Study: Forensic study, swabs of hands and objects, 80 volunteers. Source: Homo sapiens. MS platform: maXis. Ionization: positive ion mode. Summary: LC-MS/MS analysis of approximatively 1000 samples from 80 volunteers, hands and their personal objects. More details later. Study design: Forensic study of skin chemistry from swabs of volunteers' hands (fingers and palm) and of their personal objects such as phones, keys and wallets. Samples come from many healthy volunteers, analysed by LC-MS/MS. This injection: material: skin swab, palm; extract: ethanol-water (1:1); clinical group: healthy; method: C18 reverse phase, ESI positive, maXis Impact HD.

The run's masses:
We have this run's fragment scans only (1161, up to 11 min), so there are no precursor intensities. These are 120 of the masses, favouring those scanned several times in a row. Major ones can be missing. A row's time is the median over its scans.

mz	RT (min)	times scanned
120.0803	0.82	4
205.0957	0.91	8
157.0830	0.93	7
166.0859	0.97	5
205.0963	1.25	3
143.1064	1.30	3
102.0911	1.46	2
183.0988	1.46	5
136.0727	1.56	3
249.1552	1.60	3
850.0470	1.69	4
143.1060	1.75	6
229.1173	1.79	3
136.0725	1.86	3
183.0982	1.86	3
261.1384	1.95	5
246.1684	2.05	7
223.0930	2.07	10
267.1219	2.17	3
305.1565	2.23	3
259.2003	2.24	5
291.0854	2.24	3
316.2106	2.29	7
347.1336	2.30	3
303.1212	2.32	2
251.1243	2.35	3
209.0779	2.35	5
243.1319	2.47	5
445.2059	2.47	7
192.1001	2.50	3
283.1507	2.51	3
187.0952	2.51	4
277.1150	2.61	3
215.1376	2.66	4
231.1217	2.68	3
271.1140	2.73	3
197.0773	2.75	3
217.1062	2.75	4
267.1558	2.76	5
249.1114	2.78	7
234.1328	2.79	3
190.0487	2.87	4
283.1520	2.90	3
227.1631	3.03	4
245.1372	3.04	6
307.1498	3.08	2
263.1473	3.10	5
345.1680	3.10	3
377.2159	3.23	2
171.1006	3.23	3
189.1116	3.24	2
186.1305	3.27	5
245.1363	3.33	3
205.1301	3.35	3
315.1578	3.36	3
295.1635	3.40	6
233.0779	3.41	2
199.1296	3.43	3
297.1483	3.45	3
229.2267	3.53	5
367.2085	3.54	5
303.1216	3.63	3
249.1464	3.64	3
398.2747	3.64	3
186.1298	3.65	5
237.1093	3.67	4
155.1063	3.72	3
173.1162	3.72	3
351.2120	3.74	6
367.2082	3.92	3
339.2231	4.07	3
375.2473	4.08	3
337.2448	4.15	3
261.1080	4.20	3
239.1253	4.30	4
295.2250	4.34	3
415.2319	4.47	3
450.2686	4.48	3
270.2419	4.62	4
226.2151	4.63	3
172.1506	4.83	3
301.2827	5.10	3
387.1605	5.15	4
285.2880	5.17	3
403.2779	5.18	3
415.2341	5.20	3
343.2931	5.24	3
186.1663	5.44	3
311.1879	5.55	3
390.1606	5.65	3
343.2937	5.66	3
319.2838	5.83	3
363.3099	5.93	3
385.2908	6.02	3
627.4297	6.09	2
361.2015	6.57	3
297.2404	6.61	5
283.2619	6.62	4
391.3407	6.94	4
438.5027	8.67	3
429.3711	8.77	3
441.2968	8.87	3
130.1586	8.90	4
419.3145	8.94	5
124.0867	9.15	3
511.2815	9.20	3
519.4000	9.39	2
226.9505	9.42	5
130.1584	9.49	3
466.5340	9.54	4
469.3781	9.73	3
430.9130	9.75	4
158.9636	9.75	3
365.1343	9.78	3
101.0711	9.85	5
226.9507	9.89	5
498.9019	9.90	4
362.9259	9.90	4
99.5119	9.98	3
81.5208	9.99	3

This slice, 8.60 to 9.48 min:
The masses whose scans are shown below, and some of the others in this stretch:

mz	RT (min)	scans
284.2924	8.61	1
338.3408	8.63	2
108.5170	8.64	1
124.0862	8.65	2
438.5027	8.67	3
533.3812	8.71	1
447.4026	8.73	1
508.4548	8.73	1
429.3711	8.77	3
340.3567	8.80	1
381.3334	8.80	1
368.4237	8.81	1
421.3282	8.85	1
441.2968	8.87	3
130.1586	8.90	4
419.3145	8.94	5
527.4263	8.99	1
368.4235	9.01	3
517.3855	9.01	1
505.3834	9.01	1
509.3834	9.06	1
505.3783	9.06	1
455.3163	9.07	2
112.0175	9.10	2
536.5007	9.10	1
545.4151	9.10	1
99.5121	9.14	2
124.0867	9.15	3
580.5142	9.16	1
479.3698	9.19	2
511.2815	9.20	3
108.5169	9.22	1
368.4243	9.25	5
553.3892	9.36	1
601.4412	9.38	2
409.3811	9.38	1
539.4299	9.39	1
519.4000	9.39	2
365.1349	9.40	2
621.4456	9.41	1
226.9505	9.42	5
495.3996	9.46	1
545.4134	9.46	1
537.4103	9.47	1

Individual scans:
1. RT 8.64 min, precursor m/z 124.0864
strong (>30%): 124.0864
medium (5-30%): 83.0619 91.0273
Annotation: Ion formula C6H10N3+; adduct and structure open. A better scan would help confirm this.

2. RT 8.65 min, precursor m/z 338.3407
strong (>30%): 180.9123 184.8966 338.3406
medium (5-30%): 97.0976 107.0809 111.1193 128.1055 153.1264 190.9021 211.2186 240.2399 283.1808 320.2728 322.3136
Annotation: Ion formula C22H44NO+; adduct and structure open. A better scan would help confirm this.

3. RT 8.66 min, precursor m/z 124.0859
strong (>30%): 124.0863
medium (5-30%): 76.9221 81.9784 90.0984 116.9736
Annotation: Best ion formula, uncertain: C6H10N3+. A better scan would help confirm this.

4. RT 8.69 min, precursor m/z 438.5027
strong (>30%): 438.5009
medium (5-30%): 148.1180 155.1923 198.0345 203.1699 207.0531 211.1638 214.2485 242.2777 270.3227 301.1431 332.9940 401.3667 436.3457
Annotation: Best ion formula, uncertain: C30H64N+.

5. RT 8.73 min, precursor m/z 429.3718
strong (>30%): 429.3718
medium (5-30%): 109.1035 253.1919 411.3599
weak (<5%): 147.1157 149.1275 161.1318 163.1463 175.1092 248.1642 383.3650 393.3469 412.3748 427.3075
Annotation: Ion formula C29H49O2+; adduct and structure open.

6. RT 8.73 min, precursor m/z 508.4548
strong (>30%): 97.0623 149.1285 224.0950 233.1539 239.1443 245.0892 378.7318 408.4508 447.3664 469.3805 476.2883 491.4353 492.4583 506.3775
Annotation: Ion formula C28H62NO6+; adduct and structure open. A better scan would help confirm this. Some main peaks are unassigned, so the spectrum may be mixed.

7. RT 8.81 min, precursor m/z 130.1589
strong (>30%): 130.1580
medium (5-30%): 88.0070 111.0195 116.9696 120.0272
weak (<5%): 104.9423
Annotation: Best ion formula, uncertain: C8H20N+.

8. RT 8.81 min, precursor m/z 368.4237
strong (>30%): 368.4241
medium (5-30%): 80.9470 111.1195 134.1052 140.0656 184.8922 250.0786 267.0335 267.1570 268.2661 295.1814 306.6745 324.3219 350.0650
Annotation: Best ion formula, uncertain: C25H54N+.

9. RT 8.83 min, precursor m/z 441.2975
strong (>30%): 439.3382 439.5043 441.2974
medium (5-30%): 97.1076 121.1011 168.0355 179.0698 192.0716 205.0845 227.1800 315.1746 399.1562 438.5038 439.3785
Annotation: Best ion formula, uncertain: C26H42NaO4+. Another ion of the same compound would help confirm this. Some main peaks are unassigned, so the spectrum may be mixed.

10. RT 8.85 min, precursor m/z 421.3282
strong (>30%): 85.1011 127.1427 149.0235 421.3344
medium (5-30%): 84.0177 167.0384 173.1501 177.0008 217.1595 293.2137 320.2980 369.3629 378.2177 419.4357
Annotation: By mass alone: 85.1011 C6H13+.

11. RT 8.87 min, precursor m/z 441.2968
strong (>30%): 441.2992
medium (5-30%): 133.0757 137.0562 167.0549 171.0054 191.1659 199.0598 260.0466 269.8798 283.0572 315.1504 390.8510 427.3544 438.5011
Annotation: Best ion formula, uncertain: C26H42NaO4+. Another ion of the same compound would help confirm this.

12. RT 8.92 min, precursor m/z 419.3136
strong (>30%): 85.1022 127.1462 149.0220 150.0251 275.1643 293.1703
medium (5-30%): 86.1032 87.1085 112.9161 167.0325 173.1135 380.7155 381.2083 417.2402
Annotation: Ion formula C26H43O4+; adduct and structure open. Some main peaks are unassigned, so the spectrum may be mixed.

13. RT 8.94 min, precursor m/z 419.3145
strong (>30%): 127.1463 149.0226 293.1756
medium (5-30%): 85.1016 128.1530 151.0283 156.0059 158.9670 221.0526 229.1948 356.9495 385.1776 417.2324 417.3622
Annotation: Ion formula C26H43O4+; adduct and structure open. Some main peaks are unassigned, so the spectrum may be mixed.

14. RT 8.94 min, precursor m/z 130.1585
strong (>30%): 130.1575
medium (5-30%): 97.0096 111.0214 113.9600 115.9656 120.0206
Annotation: Best ion formula, uncertain: C8H20N+.

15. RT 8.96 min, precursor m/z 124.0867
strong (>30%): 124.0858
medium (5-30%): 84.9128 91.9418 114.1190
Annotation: Best ion formula, uncertain: C6H10N3+. A better scan would help confirm this.

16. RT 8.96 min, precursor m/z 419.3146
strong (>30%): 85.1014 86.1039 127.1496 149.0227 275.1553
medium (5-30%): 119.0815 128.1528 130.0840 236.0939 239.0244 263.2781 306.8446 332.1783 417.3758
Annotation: Ion formula C26H43O4+; adduct and structure open. Some main peaks are unassigned, so the spectrum may be mixed.

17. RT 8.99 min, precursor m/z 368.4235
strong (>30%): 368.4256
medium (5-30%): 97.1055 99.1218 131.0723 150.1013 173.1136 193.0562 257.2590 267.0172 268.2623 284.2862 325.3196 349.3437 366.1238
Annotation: Best ion formula, uncertain: C25H54N+. A better scan would help confirm this. Some main peaks are unassigned, so the spectrum may be mixed.

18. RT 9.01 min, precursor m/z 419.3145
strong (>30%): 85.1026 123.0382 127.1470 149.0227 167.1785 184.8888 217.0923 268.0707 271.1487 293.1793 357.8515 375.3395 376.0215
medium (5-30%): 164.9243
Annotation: Ion formula C26H43O4+; adduct and structure open. Some main peaks are unassigned, so the spectrum may be mixed.

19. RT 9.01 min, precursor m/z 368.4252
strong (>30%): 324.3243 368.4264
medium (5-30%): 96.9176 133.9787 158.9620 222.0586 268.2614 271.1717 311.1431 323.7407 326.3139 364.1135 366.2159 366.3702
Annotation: Best ion formula, uncertain: C25H54N+. A better scan would help confirm this. Some main peaks are unassigned, so the spectrum may be mixed.

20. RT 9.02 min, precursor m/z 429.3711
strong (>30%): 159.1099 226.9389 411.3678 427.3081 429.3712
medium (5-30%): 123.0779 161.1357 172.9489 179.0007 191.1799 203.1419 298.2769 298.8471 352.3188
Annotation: Best ion formula, uncertain: C29H49O2+. Some main peaks are unassigned, so the spectrum may be mixed.

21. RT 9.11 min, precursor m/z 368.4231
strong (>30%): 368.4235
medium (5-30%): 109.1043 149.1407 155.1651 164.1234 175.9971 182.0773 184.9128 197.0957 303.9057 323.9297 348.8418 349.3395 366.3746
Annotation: Best ion formula, uncertain: C25H54N+.

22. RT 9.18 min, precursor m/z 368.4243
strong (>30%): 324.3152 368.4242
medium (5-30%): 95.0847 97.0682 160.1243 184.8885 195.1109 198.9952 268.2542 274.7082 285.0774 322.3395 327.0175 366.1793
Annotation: Best ion formula, uncertain: C25H54N+. Some main peaks are unassigned, so the spectrum may be mixed.

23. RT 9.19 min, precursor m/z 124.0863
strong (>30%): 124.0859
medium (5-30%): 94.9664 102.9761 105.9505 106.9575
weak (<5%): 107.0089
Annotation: C6H10N3+; most likely C6H9N3 as [M+H]+. No structure assigned.

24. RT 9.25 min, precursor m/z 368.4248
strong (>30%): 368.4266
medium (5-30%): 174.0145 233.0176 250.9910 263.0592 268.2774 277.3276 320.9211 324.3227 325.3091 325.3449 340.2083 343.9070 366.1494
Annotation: Best ion formula, uncertain: C25H54N+.

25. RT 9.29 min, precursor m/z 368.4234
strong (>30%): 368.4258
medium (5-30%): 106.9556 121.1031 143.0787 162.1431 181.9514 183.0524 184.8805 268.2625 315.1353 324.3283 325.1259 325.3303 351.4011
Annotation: Best ion formula, uncertain: C25H54N+. Some main peaks are unassigned, so the spectrum may be mixed.

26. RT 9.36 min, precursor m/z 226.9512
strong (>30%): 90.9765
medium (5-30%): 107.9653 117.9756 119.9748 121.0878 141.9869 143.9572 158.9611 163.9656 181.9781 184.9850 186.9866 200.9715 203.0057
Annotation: Reads as salt cluster ion. A better scan would help confirm this.

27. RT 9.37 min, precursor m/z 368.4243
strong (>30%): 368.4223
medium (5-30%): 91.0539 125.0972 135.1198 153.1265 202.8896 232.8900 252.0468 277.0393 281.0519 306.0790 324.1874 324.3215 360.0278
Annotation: Best ion formula, uncertain: C25H54N+.

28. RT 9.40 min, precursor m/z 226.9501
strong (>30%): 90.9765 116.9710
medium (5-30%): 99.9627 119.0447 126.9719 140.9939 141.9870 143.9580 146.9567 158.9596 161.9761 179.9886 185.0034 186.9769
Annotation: Reads as salt cluster ion. A better scan would help confirm this.

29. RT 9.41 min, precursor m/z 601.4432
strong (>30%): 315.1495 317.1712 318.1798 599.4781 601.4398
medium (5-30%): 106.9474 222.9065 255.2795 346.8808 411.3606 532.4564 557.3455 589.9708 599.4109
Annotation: Best ion formula, uncertain: C37H61O6+. Some main peaks are unassigned, so the spectrum may be mixed.

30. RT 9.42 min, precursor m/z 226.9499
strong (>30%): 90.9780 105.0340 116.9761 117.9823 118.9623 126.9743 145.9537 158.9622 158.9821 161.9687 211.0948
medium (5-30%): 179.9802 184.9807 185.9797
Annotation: Reads as salt cluster ion. A better scan would help confirm this.

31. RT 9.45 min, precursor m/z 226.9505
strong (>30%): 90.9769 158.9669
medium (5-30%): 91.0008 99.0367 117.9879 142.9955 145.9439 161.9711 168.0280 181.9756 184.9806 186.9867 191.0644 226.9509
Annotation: Reads as salt cluster ion. A better scan would help confirm this.

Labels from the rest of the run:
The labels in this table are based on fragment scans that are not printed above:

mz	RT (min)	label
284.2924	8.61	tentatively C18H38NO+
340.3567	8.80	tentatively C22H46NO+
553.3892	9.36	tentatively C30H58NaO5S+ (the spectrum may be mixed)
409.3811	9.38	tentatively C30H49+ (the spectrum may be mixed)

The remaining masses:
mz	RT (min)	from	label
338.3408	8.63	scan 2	probably C22H44NO+
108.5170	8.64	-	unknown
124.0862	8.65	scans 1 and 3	probably C6H10N3+
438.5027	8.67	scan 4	tentatively C30H64N+
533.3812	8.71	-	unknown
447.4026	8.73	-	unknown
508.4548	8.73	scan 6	probably C28H62NO6+ (the spectrum may be mixed)
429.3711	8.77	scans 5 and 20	probably C29H49O2+
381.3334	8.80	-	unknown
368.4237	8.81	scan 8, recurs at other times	tentatively C25H54N+ (perhaps background, or a peak's tail)
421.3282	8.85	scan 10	unknown
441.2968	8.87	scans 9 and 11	tentatively C26H42NaO4+ (the spectrum may be mixed)
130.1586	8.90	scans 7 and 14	tentatively C8H20N+
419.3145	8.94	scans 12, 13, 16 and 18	probably C26H43O4+ (the spectrum may be mixed)
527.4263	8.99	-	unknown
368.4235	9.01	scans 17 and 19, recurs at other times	tentatively C25H54N+ (the spectrum may be mixed) (perhaps background, or a peak's tail)
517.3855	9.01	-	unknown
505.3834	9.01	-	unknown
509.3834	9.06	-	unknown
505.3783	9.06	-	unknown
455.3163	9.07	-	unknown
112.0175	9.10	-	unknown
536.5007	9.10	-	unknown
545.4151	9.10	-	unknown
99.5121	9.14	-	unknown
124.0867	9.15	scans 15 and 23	probably C6H9N3 [M+H]+
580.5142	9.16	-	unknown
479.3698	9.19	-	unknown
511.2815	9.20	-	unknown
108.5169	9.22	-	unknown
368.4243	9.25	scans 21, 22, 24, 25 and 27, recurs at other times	tentatively C25H54N+ (perhaps background, or a peak's tail)
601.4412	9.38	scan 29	tentatively C37H61O6+ (the spectrum may be mixed)
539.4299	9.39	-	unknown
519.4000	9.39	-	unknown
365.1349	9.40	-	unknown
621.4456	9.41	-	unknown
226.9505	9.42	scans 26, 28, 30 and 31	probably a salt cluster ion
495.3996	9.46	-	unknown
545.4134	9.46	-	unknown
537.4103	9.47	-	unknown